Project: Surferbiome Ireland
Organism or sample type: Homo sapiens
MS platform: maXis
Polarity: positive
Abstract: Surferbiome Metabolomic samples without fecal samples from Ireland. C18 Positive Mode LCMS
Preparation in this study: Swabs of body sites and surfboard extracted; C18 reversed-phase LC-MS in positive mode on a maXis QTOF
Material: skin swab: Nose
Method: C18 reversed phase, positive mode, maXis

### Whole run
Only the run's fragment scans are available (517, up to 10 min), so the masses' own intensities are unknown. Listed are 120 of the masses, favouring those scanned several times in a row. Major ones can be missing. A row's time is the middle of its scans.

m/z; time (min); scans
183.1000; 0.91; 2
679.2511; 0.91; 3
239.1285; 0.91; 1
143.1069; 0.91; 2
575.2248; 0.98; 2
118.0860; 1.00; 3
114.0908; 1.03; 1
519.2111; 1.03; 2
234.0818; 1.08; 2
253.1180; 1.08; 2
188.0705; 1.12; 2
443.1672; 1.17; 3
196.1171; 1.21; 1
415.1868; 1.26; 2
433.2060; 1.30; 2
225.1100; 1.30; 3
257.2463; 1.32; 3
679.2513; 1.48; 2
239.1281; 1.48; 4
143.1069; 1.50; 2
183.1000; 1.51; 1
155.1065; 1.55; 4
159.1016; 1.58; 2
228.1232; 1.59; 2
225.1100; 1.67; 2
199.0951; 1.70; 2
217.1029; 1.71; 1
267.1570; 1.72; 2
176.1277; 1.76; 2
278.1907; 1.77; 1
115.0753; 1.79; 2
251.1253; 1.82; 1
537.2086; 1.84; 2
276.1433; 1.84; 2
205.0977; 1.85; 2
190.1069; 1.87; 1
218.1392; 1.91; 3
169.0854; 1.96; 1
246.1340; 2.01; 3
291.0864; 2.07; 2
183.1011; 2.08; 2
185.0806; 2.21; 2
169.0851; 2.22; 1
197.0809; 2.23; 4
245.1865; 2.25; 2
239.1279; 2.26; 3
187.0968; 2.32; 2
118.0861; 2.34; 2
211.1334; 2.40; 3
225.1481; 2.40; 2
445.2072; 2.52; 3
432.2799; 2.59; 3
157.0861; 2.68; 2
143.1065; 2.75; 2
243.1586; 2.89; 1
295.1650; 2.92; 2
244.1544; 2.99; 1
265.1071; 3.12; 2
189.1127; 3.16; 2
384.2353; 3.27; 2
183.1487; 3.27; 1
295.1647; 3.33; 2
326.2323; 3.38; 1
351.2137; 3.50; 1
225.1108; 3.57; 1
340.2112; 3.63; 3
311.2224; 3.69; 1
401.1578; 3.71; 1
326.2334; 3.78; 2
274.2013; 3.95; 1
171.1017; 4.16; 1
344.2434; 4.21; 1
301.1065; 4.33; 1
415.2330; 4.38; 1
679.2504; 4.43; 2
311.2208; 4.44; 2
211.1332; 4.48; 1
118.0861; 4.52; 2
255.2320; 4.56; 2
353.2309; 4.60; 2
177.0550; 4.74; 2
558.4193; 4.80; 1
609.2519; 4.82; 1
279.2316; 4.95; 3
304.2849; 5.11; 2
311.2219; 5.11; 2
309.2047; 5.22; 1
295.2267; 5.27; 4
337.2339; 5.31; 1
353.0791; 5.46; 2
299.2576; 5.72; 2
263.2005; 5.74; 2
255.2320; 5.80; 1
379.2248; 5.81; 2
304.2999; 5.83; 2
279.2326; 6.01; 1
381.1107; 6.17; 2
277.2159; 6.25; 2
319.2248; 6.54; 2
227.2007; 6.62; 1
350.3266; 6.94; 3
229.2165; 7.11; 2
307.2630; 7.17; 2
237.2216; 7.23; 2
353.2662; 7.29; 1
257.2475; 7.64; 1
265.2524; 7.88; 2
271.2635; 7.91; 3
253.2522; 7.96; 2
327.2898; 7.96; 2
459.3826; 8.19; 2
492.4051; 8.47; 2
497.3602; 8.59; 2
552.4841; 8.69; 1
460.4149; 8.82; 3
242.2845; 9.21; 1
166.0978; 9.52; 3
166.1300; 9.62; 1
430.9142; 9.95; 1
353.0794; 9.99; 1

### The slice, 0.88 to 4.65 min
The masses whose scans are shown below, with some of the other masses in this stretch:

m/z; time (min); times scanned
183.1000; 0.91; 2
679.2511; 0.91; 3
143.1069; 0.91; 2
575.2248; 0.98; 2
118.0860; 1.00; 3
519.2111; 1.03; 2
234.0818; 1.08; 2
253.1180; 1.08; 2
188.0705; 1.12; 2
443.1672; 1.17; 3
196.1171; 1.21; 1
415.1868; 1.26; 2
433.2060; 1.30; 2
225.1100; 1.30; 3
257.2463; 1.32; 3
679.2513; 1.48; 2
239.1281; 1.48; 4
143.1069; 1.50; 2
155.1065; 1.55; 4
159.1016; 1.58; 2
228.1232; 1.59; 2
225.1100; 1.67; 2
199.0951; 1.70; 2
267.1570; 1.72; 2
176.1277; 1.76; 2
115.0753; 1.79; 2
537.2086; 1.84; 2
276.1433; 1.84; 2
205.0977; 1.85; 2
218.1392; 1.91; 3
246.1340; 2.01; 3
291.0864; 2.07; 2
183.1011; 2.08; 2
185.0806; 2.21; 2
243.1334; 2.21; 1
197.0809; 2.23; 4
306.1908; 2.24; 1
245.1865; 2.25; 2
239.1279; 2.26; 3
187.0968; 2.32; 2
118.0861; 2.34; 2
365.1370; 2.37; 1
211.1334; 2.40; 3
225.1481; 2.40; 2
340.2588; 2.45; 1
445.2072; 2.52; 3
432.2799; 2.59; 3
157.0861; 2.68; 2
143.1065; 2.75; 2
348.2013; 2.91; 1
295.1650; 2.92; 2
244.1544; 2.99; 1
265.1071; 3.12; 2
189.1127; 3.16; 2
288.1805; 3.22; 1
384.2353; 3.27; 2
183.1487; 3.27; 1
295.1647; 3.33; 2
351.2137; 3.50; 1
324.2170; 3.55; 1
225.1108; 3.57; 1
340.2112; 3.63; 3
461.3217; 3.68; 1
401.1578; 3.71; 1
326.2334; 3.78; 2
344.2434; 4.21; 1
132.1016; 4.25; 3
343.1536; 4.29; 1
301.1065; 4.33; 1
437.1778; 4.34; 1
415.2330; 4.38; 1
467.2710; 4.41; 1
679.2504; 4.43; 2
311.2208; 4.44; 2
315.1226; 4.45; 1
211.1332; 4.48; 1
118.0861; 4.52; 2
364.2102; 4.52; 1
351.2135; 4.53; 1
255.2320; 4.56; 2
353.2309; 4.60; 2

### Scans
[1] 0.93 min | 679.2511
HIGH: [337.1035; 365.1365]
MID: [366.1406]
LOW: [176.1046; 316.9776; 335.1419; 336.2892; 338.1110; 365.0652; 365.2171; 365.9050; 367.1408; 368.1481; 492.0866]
Formula C27H44N4O12P2 ([M+H]+), rings plus double bonds: 9. No structure assigned.

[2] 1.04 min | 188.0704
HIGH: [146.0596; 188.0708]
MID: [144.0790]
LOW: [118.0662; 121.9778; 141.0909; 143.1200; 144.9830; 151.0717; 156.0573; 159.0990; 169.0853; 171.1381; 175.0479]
The ion is C11H10NO2+.

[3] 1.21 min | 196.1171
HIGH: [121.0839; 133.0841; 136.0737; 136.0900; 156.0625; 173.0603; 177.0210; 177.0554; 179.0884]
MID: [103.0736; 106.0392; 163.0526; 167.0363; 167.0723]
Neutral losses: C2H5NO2 to 121.0839. Fragments with one fitting formula: 106.0392 C5H4N3+. Formula: undetermined. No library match.

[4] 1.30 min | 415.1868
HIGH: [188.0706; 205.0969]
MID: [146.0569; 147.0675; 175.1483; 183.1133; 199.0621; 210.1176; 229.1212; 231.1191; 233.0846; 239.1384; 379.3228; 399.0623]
Formula: undetermined. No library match.

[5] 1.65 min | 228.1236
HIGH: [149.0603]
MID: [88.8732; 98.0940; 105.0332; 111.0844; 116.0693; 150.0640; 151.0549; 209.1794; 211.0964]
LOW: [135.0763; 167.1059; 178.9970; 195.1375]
The ion is C11H18NO4+.
Peaks: 105.0332 C7H5O+; 149.0603 C9H9O2+; 167.1059 C10H15O2+; 211.0964 C11H15O4+

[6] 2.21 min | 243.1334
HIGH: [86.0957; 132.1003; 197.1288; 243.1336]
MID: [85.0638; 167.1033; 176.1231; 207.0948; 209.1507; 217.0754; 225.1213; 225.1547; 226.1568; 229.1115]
Tentative composition C11H19N2O4+.

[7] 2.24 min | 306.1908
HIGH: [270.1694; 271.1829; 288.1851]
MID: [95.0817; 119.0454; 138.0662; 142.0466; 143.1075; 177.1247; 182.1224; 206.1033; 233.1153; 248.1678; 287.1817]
Neutral losses: 2 H2O to 270.1694. Fragments with one fitting formula: 143.1075 C8H15O2+. Formula: undetermined. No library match.

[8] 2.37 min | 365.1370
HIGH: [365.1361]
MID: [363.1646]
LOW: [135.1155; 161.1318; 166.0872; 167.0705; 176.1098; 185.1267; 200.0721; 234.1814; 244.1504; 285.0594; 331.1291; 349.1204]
Tentative composition C20H22NaO5+. Another ion of the same compound would help confirm this.

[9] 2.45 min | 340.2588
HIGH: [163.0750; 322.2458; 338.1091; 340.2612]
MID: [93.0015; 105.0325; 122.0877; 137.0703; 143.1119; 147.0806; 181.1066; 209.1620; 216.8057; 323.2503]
Formula: undetermined. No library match.

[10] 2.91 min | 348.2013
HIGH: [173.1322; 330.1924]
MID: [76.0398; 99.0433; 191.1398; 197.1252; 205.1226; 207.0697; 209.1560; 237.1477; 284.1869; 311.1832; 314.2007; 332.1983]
Ranked ion formulas (unconfirmed): C16H30NO7+ 0.88. If right, neutral C16H29NO7, [M+H]+. Assuming C16H30NO7+: assigned ions: 330.1924 C16H28NO6+, 284.1869 C15H26NO4+, 237.1477 C14H21O3+, 205.1226 C13H17O2+, 173.1322 C13H17+, 99.0433 C5H7O2+, 76.0398 C2H6NO2+. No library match.

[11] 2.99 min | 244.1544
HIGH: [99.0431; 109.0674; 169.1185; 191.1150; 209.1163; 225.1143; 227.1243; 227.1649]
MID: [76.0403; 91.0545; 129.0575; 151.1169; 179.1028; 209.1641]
Tentative composition C12H22NO4+. Much of the strong signal is not assigned to this ion.

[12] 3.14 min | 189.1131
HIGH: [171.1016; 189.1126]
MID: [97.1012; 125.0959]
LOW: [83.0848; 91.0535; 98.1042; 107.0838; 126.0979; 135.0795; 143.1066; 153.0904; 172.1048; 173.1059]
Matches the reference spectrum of Azelaic acid. Formula C9H16O4, ion [M+H]+, structure O=C(O)CCCCCCCC(=O)O. Lipid shorthand: FA 9:1;O2. (Fatty Acyls).
Peaks: 83.0848 C6H11+; 91.0535 C7H7+; 97.1012 C7H13+; 125.0959 C8H13O+; 135.0795 C9H11O+; 143.1066 C8H15O2+; 153.0904 C9H13O2+; 171.1016 C9H15O3+; 189.1126 C9H17O4+ precursor

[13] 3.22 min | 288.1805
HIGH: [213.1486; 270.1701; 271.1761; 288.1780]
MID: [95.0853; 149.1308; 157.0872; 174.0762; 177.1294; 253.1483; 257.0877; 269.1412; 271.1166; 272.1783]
The ion is C14H26NO5+. Much of the strong signal is not assigned to this ion.

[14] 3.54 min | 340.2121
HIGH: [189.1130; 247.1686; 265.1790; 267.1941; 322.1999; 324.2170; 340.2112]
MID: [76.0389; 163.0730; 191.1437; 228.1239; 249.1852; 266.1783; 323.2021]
The ion is C18H30NO5+.
Peaks: 76.0389 C2H6NO2+; 189.1130 C9H17O4+; 191.1437 C13H19O+; 228.1239 C11H18NO4+; 247.1686 C16H23O2+; 249.1852 C16H25O2+; 265.1790 C16H25O3+; 267.1941 C16H27O3+; 322.1999 C18H28NO4+; 340.2112 C18H30NO5+ precursor

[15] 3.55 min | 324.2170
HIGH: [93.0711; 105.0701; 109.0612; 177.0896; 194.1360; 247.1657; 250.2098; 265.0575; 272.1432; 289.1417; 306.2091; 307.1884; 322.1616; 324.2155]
The ion is C18H30NO4+.

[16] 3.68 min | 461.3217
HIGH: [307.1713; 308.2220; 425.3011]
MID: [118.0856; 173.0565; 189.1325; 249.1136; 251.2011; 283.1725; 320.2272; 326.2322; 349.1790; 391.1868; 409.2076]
Neutral losses: 2 H2O to 425.3011. Fragments with one fitting formula: 118.0856 C5H12NO2+. Formula: undetermined. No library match.

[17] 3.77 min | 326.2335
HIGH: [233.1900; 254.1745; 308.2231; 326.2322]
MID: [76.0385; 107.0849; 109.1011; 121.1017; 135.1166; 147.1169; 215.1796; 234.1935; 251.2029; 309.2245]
Likely formula C18H31NO4 ([M+H]+, ion C18H32NO4+). Likely class: Carboxylic acids and derivatives.
Peaks: 76.0385 C2H6NO2+; 107.0849 C8H11+; 109.1011 C8H13+; 121.1017 C9H13+; 135.1166 C10H15+; 147.1169 C11H15+; 215.1796 C16H23+; 233.1900 C16H25O+; 254.1745 C14H24NO3+; 308.2231 C18H30NO3+; 326.2322 C18H32NO4+ precursor

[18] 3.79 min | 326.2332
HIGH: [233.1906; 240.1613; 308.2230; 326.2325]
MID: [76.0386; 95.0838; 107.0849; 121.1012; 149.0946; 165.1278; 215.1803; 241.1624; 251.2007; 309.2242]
Likely formula C18H31NO4 ([M+H]+, ion C18H32NO4+). Likely class: Carboxylic acids and derivatives.
Peaks: 76.0386 C2H6NO2+; 107.0849 C8H11+; 121.1012 C9H13+; 165.1278 C11H17O+; 215.1803 C16H23+; 233.1906 C16H25O+; 251.2007 C16H27O2+; 308.2230 C18H30NO3+; 326.2325 C18H32NO4+ precursor

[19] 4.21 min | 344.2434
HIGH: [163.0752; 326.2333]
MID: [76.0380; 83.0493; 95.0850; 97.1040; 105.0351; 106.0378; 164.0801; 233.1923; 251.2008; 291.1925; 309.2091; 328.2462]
The ion is C18H34NO5+. A better scan would help confirm this.
Peaks: 83.0493 C5H7O+; 95.0850 C7H11+; 163.0752 C10H11O2+; 251.2008 C16H27O2+; 326.2333 C18H32NO4+
Structure candidates for C18H33NO5 [M+H]+, most likely first: O=C(CCCO)CCCCCC=CCCC1NC(CO)C(O)C1O 5%; O=C(CCCCO)CCCCC=CCCC1NC(CO)C(O)C1O 5%; O=C(O)CNC(=O)CCCCCCCCC(=O)CCCCCCO (in silico) 4%; not listed 86%

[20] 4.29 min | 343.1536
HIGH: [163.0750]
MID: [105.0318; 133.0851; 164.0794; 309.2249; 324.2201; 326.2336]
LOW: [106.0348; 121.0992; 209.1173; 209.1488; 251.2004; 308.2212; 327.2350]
Likely Di(propylene glycol) dibenzoate, CC(COCC(C)OC(=O)c1ccccc1)OC(=O)c1ccccc1 or a close isomer (C20H22O5, [M+H]+).
Peaks: 163.0750 C10H11O2+; 209.1173 C12H17O3+
Structure candidates for C20H22O5 [M+H]+, most likely first: Di(propylene glycol) dibenzoate, CC(COCC(C)OC(=O)c1ccccc1)OC(=O)c1ccccc1 43%; 3-(3-benzoyloxypropoxy)propyl benzoate, O=C(OCCCOCCCOC(=O)c1ccccc1)c1ccccc1 7%; 2-(2-benzoyloxypropoxy)propyl benzoate, CC(COC(=O)c1ccccc1)OCC(C)OC(=O)c1ccccc1 6%; not listed 44%

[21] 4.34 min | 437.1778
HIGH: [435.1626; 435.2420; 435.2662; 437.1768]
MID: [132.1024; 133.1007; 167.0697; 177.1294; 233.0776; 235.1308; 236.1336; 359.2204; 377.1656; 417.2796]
Tentative composition C20H30NaO9+. A better scan would help confirm this. Much of the strong signal is not assigned to this ion.

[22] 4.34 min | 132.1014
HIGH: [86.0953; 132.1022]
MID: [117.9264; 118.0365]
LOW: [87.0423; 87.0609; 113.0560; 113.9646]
The ion is C6H14NO2+. A better scan would help confirm this.

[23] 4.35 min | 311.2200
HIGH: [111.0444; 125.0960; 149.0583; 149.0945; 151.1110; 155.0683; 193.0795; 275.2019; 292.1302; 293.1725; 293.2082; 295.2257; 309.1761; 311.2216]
Tentative composition C18H31O4+. A better scan would help confirm this. Much of the strong signal is not assigned to this ion.

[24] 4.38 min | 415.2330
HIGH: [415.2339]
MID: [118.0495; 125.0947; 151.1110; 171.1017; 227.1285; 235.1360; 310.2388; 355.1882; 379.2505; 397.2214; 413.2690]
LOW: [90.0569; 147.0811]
Neutral losses: H2O to 397.2214. Fragments with one fitting formula: 118.0495 C4H8NO3+. Formula: undetermined. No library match.

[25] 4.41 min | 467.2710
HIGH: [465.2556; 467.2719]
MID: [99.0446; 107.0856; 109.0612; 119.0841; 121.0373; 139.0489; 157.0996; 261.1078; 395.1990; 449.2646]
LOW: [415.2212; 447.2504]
Fragments with one fitting formula: 107.0856 C8H11+, 99.0446 C5H7O2+. Formula: undetermined. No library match.

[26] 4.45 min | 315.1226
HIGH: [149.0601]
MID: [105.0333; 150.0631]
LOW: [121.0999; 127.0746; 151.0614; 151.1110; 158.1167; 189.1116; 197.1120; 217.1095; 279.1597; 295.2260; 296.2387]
Likely formula C18H18O5 ([M+H]+, ion C18H19O5+). A better scan would help confirm this.
Peaks: 105.0333 C7H5O+; 149.0601 C9H9O2+
Structure candidates for C18H18O5 [M+H]+, most likely first: Diethylene glycol dibenzoate, O=C(OCCOCCOC(=O)c1ccccc1)c1ccccc1 15%; not listed 85%

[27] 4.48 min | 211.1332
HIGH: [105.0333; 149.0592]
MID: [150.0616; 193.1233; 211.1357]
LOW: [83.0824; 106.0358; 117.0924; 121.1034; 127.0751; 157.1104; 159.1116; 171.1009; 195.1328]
Likely formula C12H18O3 ([M+H]+, ion C12H19O3+). A better scan would help confirm this.
Peaks: 105.0333 C7H5O+; 127.0751 C7H11O2+; 149.0592 C9H9O2+; 171.1009 C9H15O3+; 193.1233 C12H17O2+

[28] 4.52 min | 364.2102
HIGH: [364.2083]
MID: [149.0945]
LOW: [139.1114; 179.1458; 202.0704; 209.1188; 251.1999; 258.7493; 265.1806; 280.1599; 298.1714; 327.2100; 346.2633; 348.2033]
Tentative composition C18H31NNaO5+. Another ion of the same compound would help confirm this.

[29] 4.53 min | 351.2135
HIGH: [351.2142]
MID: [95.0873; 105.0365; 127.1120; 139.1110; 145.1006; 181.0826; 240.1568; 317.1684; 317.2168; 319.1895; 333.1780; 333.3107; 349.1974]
Tentative composition C18H32NaO5+. Another ion of the same compound would help confirm this.

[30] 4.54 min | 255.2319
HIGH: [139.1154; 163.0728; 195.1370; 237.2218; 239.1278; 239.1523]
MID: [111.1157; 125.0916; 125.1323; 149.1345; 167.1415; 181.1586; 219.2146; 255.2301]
Tentative composition C16H31O2+. Much of the strong signal is not assigned to this ion.

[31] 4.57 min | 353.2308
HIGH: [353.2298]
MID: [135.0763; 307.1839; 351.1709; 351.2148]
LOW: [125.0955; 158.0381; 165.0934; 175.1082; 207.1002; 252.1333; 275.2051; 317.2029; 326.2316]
Tentative composition C20H33O5+. This spectrum alone may not be enough to confirm it.

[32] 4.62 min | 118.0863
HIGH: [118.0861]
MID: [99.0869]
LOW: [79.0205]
Tentative composition C5H12NO2+. A better scan would help confirm this.

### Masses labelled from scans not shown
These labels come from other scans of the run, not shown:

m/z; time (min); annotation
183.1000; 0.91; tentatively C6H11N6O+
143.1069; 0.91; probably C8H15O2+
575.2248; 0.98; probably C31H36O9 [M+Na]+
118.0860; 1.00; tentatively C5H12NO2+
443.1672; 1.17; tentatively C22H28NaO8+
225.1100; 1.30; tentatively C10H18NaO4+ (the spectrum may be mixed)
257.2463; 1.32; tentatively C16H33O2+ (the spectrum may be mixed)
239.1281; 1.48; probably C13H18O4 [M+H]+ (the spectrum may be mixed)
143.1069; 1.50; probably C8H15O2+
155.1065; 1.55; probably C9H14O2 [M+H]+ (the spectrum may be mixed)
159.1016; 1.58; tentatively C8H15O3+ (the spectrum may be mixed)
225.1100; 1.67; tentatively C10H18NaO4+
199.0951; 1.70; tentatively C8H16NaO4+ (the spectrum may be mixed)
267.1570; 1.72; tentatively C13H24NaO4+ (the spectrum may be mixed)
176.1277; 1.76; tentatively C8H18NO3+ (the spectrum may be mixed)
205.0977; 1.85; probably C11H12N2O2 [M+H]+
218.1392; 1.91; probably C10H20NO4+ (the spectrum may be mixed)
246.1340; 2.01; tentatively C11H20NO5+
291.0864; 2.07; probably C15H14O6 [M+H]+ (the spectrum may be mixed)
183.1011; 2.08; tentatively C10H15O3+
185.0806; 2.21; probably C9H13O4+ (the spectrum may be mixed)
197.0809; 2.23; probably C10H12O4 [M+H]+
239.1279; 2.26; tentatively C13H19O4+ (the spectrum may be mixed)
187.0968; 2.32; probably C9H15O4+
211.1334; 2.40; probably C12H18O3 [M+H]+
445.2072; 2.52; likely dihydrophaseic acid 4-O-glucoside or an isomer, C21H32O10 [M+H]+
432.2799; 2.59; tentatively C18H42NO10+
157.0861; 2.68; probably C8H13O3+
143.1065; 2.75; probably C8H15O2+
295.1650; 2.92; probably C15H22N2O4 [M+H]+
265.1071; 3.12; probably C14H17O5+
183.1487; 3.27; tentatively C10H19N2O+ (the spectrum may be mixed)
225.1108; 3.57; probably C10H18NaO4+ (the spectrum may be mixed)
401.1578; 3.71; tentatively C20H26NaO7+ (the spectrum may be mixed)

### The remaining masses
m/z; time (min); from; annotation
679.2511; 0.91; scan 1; probably C27H44N4O12P2 [M+H]+
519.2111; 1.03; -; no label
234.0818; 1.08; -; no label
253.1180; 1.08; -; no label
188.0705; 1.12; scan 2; probably C11H10NO2+
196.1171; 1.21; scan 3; no label
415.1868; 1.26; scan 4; no label
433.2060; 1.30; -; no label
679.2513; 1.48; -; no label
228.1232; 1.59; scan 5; C11H18NO4+
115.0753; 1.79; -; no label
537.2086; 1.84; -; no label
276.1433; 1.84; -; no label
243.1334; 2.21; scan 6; tentatively C11H19N2O4+
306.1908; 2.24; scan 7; no label
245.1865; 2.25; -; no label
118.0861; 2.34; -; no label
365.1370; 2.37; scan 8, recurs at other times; tentatively C20H22NaO5+ (perhaps background, or a peak's tail)
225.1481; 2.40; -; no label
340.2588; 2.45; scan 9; no label
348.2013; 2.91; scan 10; no label
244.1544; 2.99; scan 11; tentatively C12H22NO4+ (the spectrum may be mixed)
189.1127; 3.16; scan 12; putatively Azelaic acid, C9H16O4 [M+H]+
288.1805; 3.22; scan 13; probably C14H26NO5+ (the spectrum may be mixed)
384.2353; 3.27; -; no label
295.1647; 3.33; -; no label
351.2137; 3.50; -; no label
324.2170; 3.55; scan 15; probably C18H30NO4+
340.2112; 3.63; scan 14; C18H30NO5+
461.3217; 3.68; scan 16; no label
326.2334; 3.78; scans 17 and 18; probably C18H31NO4 [M+H]+
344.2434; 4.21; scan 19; probably C18H34NO5+
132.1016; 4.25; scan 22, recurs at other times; probably C6H14NO2+ (perhaps background, or a peak's tail)
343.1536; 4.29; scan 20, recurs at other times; likely Di(propylene glycol) dibenzoate or an isomer, C20H22O5 [M+H]+, usually a lab contaminant (perhaps background, or a peak's tail)
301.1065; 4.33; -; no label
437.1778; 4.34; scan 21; tentatively C20H30NaO9+ (the spectrum may be mixed)
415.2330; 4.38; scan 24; no label
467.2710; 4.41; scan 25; no label
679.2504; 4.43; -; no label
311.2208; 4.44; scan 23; tentatively C18H31O4+ (the spectrum may be mixed)
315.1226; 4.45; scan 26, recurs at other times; probably C18H18O5 [M+H]+ (perhaps background, or a peak's tail)
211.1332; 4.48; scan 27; probably C12H18O3 [M+H]+
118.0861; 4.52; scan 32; tentatively C5H12NO2+
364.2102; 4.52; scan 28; tentatively C18H31NNaO5+
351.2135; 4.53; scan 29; tentatively C18H32NaO5+
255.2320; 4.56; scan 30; tentatively C16H31O2+ (the spectrum may be mixed)
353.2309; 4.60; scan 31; tentatively C20H33O5+